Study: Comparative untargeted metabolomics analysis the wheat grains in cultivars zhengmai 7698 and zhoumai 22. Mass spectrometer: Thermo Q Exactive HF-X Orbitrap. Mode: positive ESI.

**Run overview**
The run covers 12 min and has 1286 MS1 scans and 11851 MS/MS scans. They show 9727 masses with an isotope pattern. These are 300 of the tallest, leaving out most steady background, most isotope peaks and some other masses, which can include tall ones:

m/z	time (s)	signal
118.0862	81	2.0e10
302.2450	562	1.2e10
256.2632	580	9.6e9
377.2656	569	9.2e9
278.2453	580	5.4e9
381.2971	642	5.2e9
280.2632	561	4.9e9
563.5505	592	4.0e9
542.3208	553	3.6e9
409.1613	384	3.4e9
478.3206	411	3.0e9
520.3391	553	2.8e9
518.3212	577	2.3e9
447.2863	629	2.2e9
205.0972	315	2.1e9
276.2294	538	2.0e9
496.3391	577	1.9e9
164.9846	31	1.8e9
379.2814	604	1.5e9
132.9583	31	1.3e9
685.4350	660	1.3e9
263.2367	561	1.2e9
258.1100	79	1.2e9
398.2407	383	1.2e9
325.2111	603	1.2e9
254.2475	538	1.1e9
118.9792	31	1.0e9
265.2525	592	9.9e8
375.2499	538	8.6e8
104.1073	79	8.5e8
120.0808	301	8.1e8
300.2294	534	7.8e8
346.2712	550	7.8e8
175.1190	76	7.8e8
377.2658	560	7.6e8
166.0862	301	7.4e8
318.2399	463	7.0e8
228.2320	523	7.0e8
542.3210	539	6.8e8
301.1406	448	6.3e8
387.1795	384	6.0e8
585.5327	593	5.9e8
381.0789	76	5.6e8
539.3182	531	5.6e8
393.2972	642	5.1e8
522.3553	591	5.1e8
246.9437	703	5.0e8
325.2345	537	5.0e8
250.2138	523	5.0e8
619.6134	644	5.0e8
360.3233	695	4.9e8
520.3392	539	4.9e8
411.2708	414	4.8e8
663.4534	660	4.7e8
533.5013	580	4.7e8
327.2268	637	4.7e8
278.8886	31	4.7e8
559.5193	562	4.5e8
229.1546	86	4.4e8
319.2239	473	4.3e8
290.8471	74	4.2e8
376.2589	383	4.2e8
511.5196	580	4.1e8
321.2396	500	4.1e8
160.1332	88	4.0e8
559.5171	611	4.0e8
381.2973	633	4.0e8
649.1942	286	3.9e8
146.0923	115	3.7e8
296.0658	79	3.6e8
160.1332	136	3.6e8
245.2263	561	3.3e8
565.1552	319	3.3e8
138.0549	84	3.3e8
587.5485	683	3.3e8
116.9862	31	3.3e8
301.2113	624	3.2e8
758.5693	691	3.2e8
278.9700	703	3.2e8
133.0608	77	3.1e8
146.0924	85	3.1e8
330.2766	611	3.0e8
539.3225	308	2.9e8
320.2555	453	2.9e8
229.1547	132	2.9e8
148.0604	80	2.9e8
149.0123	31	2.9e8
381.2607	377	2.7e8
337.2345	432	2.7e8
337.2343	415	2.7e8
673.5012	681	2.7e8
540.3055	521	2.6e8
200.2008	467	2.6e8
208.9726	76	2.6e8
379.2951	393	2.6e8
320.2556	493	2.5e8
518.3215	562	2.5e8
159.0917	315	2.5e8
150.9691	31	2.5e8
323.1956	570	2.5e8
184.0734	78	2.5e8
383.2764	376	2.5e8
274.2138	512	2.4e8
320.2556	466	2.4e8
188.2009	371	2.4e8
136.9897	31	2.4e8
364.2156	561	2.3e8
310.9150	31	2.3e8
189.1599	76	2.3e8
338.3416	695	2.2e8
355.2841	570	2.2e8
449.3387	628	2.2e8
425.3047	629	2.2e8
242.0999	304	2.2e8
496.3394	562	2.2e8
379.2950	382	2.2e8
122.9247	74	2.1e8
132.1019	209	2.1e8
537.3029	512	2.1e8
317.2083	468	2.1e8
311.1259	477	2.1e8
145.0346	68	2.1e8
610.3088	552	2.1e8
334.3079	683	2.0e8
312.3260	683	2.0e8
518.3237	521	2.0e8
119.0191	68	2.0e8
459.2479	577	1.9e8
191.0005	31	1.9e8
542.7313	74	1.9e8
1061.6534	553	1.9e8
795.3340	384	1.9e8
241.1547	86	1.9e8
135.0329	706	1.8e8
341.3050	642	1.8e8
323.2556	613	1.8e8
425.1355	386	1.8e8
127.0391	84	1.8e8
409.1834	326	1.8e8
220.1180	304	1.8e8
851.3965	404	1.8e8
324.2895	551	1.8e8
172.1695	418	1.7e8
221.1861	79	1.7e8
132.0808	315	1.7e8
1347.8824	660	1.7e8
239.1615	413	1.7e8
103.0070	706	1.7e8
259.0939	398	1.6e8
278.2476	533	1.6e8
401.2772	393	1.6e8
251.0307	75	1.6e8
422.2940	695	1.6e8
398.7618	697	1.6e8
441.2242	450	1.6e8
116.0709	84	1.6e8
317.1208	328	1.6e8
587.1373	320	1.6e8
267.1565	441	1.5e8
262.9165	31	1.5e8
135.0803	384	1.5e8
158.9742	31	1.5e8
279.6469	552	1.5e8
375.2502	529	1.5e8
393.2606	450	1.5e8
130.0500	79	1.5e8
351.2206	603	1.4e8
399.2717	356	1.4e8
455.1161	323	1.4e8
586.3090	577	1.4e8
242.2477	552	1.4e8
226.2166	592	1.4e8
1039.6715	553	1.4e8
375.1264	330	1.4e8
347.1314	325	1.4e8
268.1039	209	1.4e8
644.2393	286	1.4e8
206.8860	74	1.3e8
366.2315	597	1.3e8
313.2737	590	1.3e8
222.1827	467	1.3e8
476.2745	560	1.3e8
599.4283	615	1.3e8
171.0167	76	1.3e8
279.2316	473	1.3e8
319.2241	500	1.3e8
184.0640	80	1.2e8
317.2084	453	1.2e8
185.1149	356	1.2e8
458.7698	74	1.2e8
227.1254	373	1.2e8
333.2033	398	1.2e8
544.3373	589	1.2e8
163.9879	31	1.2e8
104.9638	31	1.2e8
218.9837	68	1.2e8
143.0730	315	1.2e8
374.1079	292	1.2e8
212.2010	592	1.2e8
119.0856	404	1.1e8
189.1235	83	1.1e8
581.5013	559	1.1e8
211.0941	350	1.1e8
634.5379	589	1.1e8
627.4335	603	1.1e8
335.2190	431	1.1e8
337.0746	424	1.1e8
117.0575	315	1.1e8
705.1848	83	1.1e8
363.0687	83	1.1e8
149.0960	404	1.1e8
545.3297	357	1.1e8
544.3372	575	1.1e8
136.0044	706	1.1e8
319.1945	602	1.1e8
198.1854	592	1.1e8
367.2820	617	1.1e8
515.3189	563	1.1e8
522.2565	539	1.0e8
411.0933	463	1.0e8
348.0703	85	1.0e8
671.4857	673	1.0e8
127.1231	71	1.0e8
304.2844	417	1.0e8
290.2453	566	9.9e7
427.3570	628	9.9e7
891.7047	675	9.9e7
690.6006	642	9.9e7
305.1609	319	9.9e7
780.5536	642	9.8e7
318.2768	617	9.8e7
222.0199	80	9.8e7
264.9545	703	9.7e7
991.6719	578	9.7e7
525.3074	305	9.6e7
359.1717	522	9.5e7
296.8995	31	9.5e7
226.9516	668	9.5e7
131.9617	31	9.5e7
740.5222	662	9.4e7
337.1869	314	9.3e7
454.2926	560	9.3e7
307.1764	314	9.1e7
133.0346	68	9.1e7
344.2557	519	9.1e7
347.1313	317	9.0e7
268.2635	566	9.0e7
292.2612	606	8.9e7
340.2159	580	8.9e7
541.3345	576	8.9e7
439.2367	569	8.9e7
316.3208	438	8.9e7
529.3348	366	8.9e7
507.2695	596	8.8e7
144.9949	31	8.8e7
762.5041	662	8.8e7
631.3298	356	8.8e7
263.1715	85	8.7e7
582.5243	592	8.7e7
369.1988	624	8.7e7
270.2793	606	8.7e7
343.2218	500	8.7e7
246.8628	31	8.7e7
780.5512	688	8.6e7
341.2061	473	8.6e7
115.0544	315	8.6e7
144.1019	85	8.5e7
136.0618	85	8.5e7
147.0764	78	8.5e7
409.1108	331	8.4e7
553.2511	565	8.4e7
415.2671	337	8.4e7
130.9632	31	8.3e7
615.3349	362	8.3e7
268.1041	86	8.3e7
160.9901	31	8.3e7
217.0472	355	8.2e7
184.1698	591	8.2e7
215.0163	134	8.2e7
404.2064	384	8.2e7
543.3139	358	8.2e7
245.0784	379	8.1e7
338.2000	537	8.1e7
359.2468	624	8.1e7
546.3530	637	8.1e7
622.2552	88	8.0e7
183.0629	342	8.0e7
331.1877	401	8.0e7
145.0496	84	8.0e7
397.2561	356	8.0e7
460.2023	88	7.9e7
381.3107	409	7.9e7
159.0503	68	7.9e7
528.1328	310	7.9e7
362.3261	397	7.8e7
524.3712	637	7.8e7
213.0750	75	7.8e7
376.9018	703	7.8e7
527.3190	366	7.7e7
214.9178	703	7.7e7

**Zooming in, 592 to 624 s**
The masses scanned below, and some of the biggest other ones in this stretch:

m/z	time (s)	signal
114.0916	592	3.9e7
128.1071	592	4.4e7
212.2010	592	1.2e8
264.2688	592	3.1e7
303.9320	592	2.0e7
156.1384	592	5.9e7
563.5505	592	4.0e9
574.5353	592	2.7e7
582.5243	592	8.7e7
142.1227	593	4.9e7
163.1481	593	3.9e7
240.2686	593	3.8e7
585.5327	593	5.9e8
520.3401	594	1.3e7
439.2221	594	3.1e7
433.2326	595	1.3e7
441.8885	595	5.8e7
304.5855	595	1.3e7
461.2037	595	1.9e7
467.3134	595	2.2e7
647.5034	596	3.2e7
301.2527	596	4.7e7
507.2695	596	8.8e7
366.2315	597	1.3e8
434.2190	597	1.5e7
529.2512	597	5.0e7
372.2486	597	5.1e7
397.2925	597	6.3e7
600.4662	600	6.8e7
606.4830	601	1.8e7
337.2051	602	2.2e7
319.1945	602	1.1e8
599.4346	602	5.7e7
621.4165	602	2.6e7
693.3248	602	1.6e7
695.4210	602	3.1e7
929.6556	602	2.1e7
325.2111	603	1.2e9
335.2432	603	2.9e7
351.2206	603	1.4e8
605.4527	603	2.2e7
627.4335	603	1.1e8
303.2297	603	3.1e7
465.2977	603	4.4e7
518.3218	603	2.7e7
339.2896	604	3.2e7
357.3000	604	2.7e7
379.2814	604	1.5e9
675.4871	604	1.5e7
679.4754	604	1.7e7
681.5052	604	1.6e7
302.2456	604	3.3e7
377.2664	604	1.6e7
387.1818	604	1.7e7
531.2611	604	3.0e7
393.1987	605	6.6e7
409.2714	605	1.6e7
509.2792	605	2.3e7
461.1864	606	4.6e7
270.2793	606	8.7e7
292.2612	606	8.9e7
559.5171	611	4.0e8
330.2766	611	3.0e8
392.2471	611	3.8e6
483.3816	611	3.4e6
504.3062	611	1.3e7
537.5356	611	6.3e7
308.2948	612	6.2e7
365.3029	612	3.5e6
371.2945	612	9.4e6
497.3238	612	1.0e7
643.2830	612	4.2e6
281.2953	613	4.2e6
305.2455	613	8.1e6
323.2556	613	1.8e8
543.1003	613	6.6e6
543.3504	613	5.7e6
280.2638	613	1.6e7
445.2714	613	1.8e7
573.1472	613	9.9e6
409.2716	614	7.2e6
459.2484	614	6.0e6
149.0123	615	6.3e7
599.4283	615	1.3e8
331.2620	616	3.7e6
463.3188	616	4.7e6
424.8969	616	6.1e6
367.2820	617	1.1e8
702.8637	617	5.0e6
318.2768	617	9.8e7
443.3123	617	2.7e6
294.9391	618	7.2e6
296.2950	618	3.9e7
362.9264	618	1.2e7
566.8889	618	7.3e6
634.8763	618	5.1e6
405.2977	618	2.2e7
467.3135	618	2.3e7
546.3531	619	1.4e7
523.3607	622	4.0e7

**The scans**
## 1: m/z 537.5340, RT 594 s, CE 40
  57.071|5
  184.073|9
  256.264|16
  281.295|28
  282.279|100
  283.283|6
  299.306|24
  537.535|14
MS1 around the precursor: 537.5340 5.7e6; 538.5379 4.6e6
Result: Not annotated.

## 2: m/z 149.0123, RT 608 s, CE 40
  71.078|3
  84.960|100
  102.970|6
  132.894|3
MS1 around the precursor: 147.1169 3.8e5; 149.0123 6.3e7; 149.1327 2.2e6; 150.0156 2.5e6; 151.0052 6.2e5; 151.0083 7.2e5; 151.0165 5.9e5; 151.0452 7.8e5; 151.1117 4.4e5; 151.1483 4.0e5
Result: Likely inorganic or metal-containing ion. Estimated probability 0.65.

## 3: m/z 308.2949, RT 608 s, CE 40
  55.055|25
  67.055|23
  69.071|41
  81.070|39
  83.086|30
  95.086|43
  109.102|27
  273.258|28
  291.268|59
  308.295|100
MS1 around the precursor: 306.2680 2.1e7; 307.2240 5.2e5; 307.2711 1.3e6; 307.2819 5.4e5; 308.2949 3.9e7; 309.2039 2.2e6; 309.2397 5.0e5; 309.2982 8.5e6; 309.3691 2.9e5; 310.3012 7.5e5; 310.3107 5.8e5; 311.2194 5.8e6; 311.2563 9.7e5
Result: Likely formula C20H37NO ([M+H]+, ion C20H38NO+). Estimated probability 0.86.
Assigned peaks:
  55.055: C4H7+
  67.055: C5H7+
  69.071: C5H9+
  81.070: C6H9+
  83.086: C6H11+
  95.086: C7H11+
  109.102: C8H13+
  273.258: C20H33+
  291.268: C20H35O+
  308.295: precursor

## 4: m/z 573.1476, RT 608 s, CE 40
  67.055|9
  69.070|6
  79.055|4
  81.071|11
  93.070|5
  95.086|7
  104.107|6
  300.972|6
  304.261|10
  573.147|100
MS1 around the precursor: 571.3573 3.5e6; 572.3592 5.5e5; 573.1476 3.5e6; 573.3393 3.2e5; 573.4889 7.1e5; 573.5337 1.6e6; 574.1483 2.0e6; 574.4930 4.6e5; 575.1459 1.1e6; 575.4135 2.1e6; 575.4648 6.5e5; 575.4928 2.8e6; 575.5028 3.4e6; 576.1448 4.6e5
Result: Small ions: 104.107 C5H14NO+, 95.086 C7H11+, 93.070 C7H9+, 81.071 C6H9+, 79.055 C6H7+, 69.070 C5H9+, 67.055 C5H7+.

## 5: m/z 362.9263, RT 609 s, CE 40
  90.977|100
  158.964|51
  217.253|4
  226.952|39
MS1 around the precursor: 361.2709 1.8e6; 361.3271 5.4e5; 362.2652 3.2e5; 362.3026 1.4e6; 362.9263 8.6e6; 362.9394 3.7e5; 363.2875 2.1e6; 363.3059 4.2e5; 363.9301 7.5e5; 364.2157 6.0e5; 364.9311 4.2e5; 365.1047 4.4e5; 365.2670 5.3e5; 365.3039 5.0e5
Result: Likely salt cluster ion. Estimated probability 0.80.

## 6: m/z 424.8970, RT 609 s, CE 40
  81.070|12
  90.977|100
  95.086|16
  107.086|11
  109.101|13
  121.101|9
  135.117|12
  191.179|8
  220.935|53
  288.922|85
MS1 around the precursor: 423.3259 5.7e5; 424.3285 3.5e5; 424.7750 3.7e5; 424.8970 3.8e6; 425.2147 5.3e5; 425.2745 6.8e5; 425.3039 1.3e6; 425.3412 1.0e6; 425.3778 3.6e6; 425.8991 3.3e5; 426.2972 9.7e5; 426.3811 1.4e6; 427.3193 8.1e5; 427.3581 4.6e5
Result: Small ions: 135.117 C10H15+, 121.101 C9H13+, 109.101 C8H13+, 107.086 C8H11+, 95.086 C7H11+, 81.070 C6H9+. The spectrum may be mixed.

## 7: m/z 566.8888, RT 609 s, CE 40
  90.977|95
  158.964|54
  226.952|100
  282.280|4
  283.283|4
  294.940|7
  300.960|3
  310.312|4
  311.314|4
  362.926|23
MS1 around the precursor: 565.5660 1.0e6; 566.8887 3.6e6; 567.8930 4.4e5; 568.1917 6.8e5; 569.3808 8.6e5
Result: Likely salt cluster ion. Estimated probability 0.80.

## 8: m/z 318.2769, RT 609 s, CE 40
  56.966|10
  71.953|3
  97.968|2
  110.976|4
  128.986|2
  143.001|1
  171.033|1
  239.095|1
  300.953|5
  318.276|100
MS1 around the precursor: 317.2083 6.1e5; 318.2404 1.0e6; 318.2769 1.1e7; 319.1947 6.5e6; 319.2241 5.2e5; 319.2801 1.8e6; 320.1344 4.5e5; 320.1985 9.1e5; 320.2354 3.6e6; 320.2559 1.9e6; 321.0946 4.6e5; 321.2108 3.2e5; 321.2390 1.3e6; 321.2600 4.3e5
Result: Composition C19H37NNaO+; not identified further. Another ion of the same compound would help confirm this.

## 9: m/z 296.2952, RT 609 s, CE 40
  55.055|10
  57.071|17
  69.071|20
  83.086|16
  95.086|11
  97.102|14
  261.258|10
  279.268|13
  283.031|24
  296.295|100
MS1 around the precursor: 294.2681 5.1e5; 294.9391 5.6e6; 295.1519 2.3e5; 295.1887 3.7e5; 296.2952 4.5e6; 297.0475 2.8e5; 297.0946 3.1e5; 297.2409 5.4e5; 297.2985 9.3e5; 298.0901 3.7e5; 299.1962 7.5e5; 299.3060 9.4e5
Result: Composition C19H38NO+; not identified further. Estimated probability 1.00.
Assigned peaks:
  55.055: C4H7+
  57.071: C4H9+
  69.071: C5H9+
  83.086: C6H11+
  95.086: C7H11+
  97.102: C7H13+
  261.258: C19H33+
  279.268: C19H35O+
  296.295: precursor

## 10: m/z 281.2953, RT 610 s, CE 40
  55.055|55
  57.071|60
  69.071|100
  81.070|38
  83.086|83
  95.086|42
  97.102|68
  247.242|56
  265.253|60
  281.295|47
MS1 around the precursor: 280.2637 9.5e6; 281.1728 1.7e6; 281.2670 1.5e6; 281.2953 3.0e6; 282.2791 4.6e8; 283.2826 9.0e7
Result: Small ions: 97.102 C7H13+, 95.086 C7H11+, 83.086 C6H11+, 81.070 C6H9+, 69.071 C5H9+, 57.071 C4H9+, 55.055 C4H7+. The spectrum may be mixed.

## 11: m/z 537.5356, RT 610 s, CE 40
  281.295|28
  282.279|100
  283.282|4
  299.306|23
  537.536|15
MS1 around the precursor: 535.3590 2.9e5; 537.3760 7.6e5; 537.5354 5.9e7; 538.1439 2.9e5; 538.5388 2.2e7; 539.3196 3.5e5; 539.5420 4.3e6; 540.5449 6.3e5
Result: Tentatively N-[2-(hexadecanoylamino)ethyl]hexadecanamide, CCCCCCCCCCCCCCCC(=O)NCCNC(=O)CCCCCCCCCCCCCCC or a related isomer (C34H68N2O2, [M+H]+). Estimated probability 0.68.
Assigned peaks:
  281.295: C18H37N2+
  282.279: C18H36NO+
  299.306: C18H39N2O+
  537.536: precursor

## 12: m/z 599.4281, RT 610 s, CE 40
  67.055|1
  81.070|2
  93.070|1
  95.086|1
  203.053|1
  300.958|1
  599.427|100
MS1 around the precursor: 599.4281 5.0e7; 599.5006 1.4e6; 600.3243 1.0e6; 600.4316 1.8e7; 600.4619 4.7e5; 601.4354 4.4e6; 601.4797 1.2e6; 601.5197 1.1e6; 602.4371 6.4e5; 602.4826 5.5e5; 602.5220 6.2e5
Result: Tentatively Daucosterol, CCC(CCC(C)C1CCC2C3CC=C4CC(OC5OC(CO)C(O)C(O)C5O)CCC4(C)C3CCC12C)C(C)C or a related isomer (C35H60O6, [M+Na]+). A better scan would help confirm this. Estimated probability 0.61.
Assigned peaks:
  67.055: C5H7+
  81.070: C6H9+
  93.070: C7H9+
  95.086: C7H11+
  203.053: C6H12NaO6+
  599.427: precursor
Structure candidates for C35H60O6 [M+Na]+, most likely first:
  Daucosterol, CCC(CCC(C)C1CCC2C3CC=C4CC(OC5OC(CO)C(O)C(O)C5O)CCC4(C)C3CCC12C)C(C)C: 21%
  none of these: 79%

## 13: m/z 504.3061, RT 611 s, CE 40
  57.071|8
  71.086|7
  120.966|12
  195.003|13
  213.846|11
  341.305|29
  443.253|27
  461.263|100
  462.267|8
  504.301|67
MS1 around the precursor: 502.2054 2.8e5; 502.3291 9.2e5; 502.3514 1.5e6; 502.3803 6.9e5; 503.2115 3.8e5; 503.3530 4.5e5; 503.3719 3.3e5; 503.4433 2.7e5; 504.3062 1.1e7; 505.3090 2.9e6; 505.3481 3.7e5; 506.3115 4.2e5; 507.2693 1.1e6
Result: Small ions: 71.086 C5H11+, 57.071 C4H9+.

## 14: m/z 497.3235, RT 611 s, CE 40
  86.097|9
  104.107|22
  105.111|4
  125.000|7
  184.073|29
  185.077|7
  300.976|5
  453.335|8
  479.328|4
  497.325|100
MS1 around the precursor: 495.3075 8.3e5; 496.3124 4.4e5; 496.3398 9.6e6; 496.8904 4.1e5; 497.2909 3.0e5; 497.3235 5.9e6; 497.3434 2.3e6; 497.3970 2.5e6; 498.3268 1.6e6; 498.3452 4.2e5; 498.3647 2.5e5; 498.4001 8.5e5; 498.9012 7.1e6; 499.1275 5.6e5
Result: Losses from the precursor: CO2 to 453.335. Small ions: 104.107 C5H14NO+, 86.097 C5H12N+.

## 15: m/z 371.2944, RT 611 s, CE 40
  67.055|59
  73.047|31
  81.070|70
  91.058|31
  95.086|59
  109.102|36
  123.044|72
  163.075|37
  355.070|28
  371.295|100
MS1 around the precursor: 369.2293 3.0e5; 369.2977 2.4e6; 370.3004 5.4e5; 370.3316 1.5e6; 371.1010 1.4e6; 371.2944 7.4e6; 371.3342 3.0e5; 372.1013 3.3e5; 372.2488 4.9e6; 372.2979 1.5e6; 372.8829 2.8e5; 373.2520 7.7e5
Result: Likely formula C25H38O2 ([M+H]+, ion C25H39O2+). Estimated probability 0.78.
Assigned peaks:
  67.055: C5H7+
  81.070: C6H9+
  95.086: C7H11+
  109.102: C8H13+
  123.044: C7H7O2+
  163.075: C10H11O2+
  371.295: precursor

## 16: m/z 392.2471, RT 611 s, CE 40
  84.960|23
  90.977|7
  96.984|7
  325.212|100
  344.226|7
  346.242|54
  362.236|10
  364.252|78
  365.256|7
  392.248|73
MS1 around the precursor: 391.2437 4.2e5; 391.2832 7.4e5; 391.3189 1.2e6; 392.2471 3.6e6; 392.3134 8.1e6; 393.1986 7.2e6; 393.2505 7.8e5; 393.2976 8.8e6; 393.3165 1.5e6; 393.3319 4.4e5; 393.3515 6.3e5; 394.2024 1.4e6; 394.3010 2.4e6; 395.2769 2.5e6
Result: Losses from the precursor: CO to 364.252, CH2O2 to 346.242. The spectrum may be mixed.

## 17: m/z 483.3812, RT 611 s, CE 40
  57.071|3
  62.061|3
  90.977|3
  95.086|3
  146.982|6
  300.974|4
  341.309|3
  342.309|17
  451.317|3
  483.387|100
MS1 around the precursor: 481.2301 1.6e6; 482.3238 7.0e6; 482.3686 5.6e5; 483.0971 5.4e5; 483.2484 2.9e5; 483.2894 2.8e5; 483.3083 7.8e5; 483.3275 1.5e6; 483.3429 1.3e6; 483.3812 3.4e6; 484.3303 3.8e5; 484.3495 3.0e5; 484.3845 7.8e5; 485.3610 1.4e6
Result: Small ions: 95.086 C7H11+, 62.061 C2H8NO+, 57.071 C4H9+. The spectrum may be mixed.

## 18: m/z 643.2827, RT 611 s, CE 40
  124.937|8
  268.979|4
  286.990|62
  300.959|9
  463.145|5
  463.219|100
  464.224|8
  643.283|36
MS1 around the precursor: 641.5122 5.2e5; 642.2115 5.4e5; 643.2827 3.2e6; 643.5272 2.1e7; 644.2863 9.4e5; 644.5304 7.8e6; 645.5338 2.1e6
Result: Tentative formulas, best first: C31H44N2NaO11+ 0.14. Losses from the precursor: C6H12O6 to 463.219. The spectrum may be mixed.

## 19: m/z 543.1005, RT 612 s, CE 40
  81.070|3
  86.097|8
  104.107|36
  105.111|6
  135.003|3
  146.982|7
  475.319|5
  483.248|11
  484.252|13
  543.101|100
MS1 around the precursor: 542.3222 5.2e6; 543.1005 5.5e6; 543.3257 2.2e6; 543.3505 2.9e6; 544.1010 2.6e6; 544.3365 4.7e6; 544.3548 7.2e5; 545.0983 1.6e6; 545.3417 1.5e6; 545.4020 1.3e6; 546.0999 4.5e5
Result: Small ions: 104.107 C5H14NO+, 86.097 C5H12N+, 81.070 C6H9+.

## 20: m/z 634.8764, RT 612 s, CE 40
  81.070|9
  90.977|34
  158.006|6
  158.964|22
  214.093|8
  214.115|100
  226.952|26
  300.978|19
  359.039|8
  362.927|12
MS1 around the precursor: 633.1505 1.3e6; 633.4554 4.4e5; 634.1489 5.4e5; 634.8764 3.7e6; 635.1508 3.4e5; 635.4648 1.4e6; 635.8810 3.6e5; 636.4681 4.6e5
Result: Likely salt cluster ion. A better scan would help confirm this. Estimated probability 0.78.

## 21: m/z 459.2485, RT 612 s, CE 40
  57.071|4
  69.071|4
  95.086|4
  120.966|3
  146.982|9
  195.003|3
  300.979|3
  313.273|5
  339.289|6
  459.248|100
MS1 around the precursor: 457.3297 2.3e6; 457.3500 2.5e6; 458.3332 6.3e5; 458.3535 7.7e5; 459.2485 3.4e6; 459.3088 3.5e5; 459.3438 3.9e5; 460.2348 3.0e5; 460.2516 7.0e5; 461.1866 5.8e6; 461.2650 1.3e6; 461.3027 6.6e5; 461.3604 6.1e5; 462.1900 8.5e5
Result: Likely formula C21H41O7P ([M+Na]+, ion C21H41NaO7P+). Estimated probability 0.94. Class: Glycerophospholipids.
Assigned peaks:
  57.071: C4H9+
  69.071: C5H9+
  95.086: C7H11+
  146.982: C2H5NaO4P+
  195.003: C3H9NaO6P+
  339.289: C19H40NaO3+
  459.248: precursor

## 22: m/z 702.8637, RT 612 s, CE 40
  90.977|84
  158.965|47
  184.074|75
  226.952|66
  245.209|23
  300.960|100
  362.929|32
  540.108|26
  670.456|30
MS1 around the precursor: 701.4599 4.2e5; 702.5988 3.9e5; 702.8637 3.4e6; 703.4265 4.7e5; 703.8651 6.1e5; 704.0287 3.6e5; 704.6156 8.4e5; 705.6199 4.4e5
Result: Likely salt cluster ion. A better scan would help confirm this. Estimated probability 0.72.

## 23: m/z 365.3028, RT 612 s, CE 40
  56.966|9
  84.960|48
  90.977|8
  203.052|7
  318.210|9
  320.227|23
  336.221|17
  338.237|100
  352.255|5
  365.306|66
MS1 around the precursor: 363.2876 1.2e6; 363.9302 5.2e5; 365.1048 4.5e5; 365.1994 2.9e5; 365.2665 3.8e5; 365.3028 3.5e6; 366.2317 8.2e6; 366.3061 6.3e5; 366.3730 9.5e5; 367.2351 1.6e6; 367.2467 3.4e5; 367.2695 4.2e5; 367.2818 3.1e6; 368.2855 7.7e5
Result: Tentative composition C21H42NaO3+. Possibly formed in the source. Some main peaks are unassigned, so the spectrum may be mixed.

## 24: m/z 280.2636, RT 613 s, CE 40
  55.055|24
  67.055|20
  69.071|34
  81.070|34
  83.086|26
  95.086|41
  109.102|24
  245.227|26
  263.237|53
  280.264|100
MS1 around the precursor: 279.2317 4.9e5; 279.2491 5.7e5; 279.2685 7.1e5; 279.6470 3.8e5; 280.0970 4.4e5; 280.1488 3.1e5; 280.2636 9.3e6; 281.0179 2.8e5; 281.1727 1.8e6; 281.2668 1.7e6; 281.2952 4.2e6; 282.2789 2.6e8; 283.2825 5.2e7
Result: A weak lead: FA 18:2 amide, C18H33NO, [M+H]+. Estimated probability 0.50.
Assigned peaks:
  55.055: C4H7+
  67.055: C5H7+
  69.071: C5H9+
  81.070: C6H9+
  83.086: C6H11+
  95.086: C7H11+
  109.102: C8H13+
  245.227: C18H29+
  263.237: C18H31O+
  280.264: precursor

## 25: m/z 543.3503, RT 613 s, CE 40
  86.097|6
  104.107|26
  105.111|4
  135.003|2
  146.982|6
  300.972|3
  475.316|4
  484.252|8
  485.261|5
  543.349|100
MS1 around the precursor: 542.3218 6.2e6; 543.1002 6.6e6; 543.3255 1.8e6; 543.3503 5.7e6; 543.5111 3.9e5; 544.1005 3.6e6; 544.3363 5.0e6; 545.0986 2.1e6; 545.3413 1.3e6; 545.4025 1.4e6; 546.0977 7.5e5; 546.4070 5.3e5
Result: Small ions: 104.107 C5H14NO+, 86.097 C5H12N+. The spectrum may be mixed.

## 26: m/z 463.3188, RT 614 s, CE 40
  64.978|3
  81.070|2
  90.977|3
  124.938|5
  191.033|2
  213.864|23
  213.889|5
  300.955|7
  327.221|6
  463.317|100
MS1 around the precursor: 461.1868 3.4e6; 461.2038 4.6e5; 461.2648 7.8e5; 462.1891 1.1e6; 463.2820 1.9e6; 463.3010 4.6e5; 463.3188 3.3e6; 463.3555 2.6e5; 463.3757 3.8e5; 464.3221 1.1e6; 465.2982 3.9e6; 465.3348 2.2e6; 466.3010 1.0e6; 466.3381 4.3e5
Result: Tentative composition C29H44NaO3+. Another ion of the same compound would help confirm this.

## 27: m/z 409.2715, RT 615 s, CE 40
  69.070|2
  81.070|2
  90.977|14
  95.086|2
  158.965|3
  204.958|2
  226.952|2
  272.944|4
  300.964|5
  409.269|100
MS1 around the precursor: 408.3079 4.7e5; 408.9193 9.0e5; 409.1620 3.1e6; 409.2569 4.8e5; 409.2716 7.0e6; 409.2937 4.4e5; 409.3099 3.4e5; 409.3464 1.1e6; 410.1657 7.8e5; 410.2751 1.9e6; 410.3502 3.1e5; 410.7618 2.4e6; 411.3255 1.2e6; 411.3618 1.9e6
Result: Small ions: 95.086 C7H11+, 81.070 C6H9+, 69.070 C5H9+.

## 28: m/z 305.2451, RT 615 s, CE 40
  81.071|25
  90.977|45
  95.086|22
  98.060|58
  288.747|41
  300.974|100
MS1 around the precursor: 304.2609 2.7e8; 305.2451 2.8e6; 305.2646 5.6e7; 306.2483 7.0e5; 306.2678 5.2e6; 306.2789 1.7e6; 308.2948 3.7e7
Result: Small ions: 98.060 C5H8NO+, 95.086 C7H11+, 81.071 C6H9+. The spectrum may be mixed.

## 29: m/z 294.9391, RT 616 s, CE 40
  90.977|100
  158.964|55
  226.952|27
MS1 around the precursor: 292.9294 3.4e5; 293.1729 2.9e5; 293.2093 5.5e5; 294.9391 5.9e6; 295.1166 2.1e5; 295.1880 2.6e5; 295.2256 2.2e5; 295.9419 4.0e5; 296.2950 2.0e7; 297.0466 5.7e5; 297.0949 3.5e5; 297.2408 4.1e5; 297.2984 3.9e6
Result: Likely salt cluster ion. Estimated probability 0.80.

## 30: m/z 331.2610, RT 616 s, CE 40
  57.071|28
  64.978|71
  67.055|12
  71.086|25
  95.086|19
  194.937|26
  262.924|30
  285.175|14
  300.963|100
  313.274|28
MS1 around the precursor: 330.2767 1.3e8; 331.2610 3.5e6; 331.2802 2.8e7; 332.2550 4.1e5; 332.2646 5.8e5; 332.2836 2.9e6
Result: Small ions: 95.086 C7H11+, 71.086 C5H11+, 67.055 C5H7+, 57.071 C4H9+. The spectrum may be mixed.

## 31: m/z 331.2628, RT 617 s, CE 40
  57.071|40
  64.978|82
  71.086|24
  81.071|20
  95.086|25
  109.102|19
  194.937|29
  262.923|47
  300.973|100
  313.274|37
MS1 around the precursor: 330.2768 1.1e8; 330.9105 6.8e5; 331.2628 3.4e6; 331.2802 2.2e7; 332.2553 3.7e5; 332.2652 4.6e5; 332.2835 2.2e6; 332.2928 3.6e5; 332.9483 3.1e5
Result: Small ions: 109.102 C8H13+, 95.086 C7H11+, 81.071 C6H9+, 71.086 C5H11+, 57.071 C4H9+. The spectrum may be mixed.

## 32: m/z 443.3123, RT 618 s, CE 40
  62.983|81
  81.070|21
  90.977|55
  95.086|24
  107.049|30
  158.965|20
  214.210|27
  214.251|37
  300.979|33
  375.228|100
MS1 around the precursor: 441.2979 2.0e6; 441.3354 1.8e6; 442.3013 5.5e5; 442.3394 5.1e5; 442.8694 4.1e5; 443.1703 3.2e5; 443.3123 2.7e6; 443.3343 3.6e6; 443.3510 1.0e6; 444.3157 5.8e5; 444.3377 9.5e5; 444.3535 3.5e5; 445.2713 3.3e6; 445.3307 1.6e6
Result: Small ions: 107.049 C7H7O+, 95.086 C7H11+, 81.070 C6H9+. The spectrum may be mixed.

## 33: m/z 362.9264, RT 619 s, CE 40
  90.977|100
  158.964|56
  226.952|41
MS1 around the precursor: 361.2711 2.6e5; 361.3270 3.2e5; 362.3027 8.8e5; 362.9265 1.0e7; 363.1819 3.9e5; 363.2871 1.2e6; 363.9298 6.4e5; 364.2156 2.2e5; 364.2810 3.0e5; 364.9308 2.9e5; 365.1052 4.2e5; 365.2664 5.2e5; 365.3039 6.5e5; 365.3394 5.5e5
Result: Likely salt cluster ion. Estimated probability 0.80.

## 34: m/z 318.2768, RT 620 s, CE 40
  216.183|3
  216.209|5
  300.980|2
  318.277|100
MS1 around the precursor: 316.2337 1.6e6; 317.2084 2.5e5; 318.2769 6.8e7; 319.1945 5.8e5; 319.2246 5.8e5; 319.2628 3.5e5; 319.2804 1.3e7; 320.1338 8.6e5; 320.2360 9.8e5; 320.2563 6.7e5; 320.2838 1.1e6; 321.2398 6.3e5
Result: Composition C19H37NNaO+; not identified further. Another ion of the same compound would help confirm this.

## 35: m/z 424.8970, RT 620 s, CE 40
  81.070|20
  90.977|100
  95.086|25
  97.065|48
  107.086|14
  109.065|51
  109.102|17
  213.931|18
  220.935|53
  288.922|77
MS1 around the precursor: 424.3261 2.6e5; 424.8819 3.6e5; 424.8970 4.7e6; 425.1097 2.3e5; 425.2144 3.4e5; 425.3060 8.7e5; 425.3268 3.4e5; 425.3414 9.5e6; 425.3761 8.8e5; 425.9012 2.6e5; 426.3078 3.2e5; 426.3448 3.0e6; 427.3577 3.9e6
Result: Small ions: 109.102 C8H13+, 109.065 C7H9O+, 107.086 C8H11+, 97.065 C6H9O+, 95.086 C7H11+, 81.070 C6H9+. The spectrum may be mixed.

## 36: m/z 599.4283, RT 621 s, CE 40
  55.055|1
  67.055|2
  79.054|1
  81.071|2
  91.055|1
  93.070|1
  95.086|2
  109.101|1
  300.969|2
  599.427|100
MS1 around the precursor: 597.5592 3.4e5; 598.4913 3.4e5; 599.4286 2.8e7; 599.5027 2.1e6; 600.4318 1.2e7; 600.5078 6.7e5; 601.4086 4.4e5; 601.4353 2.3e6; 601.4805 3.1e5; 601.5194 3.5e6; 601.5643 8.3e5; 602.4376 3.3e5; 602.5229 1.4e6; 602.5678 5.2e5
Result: Tentatively Daucosterol, CCC(CCC(C)C1CCC2C3CC=C4CC(OC5OC(CO)C(O)C(O)C5O)CCC4(C)C3CCC12C)C(C)C or a related isomer (C35H60O6, [M+Na]+). A better scan would help confirm this. Estimated probability 0.60.
Assigned peaks:
  55.055: C4H7+
  67.055: C5H7+
  79.054: C6H7+
  81.071: C6H9+
  91.055: C7H7+
  93.070: C7H9+
  95.086: C7H11+
  109.101: C8H13+
  599.427: precursor
Structure candidates for C35H60O6 [M+Na]+, most likely first:
  Daucosterol, CCC(CCC(C)C1CCC2C3CC=C4CC(OC5OC(CO)C(O)C(O)C5O)CCC4(C)C3CCC12C)C(C)C: 22%
  CCC(CCC(C)C1CCC2C3CC=C4C(OC5OC(CO)C(O)C(O)C5O)CCCC4(C)C3CCC12C)C(C)C: 3%
  none of these: 75%

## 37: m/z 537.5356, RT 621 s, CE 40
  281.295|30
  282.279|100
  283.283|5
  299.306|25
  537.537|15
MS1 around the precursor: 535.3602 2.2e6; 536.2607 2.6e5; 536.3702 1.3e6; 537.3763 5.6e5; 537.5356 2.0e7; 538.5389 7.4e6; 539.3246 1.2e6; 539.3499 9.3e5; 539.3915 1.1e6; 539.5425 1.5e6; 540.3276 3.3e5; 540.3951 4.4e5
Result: Tentatively N-[2-(hexadecanoylamino)ethyl]hexadecanamide, CCCCCCCCCCCCCCCC(=O)NCCNC(=O)CCCCCCCCCCCCCCC or a related isomer (C34H68N2O2, [M+H]+). Estimated probability 0.68. Class: Fatty Acyls.
Assigned peaks:
  281.295: C18H37N2+
  282.279: C18H36NO+
  299.306: C18H39N2O+
  537.537: precursor

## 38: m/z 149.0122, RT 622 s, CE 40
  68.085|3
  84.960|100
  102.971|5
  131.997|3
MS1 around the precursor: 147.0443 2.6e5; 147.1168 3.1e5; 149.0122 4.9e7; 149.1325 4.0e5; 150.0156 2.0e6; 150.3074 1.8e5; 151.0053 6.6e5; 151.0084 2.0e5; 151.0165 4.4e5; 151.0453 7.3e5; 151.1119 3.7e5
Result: Likely inorganic or metal-containing ion. Estimated probability 0.65.

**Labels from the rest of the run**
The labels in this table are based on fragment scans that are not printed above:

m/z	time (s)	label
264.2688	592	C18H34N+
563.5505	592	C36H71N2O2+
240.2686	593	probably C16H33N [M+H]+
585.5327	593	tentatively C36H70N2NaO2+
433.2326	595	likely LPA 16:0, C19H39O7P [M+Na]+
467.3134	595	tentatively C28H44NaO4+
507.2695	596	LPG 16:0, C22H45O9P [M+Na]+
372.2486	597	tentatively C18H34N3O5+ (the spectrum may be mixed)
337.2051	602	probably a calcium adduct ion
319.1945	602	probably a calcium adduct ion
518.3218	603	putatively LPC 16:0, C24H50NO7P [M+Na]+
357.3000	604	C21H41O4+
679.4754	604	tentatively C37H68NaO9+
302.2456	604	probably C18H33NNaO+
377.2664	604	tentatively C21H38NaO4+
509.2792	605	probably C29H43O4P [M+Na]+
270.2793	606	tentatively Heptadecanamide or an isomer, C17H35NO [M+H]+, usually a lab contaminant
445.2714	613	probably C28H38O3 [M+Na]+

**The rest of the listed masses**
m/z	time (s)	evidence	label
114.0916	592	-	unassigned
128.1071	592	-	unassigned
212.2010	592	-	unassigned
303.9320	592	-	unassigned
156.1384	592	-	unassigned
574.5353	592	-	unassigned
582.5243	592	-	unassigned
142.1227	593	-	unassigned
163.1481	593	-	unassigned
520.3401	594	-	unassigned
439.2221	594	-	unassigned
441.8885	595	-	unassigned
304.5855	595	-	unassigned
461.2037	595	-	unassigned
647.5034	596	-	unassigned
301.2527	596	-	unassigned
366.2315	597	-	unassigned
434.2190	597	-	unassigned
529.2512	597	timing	probably [M+2Na-H]+ of the molecule that gives 507.2695 (LPG 16:0)
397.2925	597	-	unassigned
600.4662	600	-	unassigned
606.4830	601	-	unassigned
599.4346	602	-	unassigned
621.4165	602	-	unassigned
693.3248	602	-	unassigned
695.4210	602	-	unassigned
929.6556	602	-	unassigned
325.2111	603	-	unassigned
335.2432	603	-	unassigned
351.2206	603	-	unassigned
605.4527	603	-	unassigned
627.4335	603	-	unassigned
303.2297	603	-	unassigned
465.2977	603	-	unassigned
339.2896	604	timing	probably [M+H-H2O]+ of the molecule that gives 357.3000 (C21H40O4)
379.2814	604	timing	probably [M+Na]+ of the molecule that gives 357.3000 (C21H40O4)
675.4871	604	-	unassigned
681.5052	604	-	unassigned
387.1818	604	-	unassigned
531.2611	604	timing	probably [M+2Na-H]+ of the molecule that gives 509.2792 (C29H43O4P)
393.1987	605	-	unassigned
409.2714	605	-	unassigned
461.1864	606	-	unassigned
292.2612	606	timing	probably [M+Na]+ of the molecule that gives 270.2793 (tentatively Heptadecanamide or an isomer), usually a lab contaminant
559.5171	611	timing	probably [M+Na]+ of the molecule that gives 537.5356 (tentatively N-[2-(hexadecanoylamino)ethyl]hexadecanamide or an isomer), usually a lab contaminant
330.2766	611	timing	probably [M+Na]+ of the molecule that gives 308.2948 (C20H37NO)
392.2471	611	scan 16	unassigned
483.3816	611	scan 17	unassigned
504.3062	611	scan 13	unassigned
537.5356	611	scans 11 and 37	tentatively N-[2-(hexadecanoylamino)ethyl]hexadecanamide or an isomer, C34H68N2O2 [M+H]+, usually a lab contaminant
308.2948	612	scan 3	probably C20H37NO [M+H]+
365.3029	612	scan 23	tentatively C21H42NaO3+ (the spectrum may be mixed)
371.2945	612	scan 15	probably C25H38O2 [M+H]+
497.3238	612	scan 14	unassigned
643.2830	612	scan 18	unassigned
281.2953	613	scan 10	unassigned
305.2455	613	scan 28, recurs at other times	unassigned (perhaps background, or a peak's tail)
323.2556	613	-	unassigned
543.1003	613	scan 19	unassigned
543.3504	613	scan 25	unassigned
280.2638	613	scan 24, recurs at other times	tentatively FA 18:2 amide, C18H33NO [M+H]+ (perhaps background, or a peak's tail)
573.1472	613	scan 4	unassigned
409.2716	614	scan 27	unassigned
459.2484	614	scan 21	probably C21H41O7P [M+Na]+
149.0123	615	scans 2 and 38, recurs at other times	probably an inorganic or metal-containing ion (perhaps background, or a peak's tail)
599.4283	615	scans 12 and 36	tentatively Daucosterol or an isomer, C35H60O6 [M+Na]+
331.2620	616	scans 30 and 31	unassigned
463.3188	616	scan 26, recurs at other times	tentatively C29H44NaO3+ (perhaps background, or a peak's tail)
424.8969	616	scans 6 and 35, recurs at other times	unassigned (perhaps background, or a peak's tail)
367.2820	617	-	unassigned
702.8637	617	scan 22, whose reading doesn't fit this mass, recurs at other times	unassigned (perhaps background, or a peak's tail)
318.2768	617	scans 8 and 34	probably C19H37NNaO+
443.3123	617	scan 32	unassigned
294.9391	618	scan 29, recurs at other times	probably a salt cluster ion (perhaps background, or a peak's tail)
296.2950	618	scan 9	C19H38NO+
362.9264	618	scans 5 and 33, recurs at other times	probably a salt cluster ion (perhaps background, or a peak's tail)
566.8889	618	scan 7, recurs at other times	probably a salt cluster ion (perhaps background, or a peak's tail)
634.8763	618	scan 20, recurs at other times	probably a salt cluster ion (perhaps background, or a peak's tail)
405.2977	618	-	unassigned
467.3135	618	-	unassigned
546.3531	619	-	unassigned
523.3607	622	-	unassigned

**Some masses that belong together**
- At 596 s, 2 masses probably come from one molecule, LPG 16:0 (C22H45O9P): 507.2695 [M+Na]+ and 529.2512 [M+2Na-H]+.
- At 604 s, 3 masses probably come from one molecule, C21H40O4: 357.3000 [M+H]+, 379.2814 [M+Na]+ and 339.2896 [M+H-H2O]+.
- At 605 s, 2 masses probably come from one molecule, C29H43O4P: 509.2792 [M+Na]+ and 531.2611 [M+2Na-H]+.
- At 606 s, 2 masses probably come from one molecule, tentatively Heptadecanamide or an isomer (C17H35NO), usually a lab contaminant: 270.2793 [M+H]+ and 292.2612 [M+Na]+.
- At 611 s, 2 masses probably come from one molecule, tentatively N-[2-(hexadecanoylamino)ethyl]hexadecanamide or an isomer (C34H68N2O2), usually a lab contaminant: 537.5356 [M+H]+ and 559.5171 [M+Na]+.
- At 612 s, 2 masses probably come from one molecule, C20H37NO: 308.2948 [M+H]+ and 330.2766 [M+Na]+.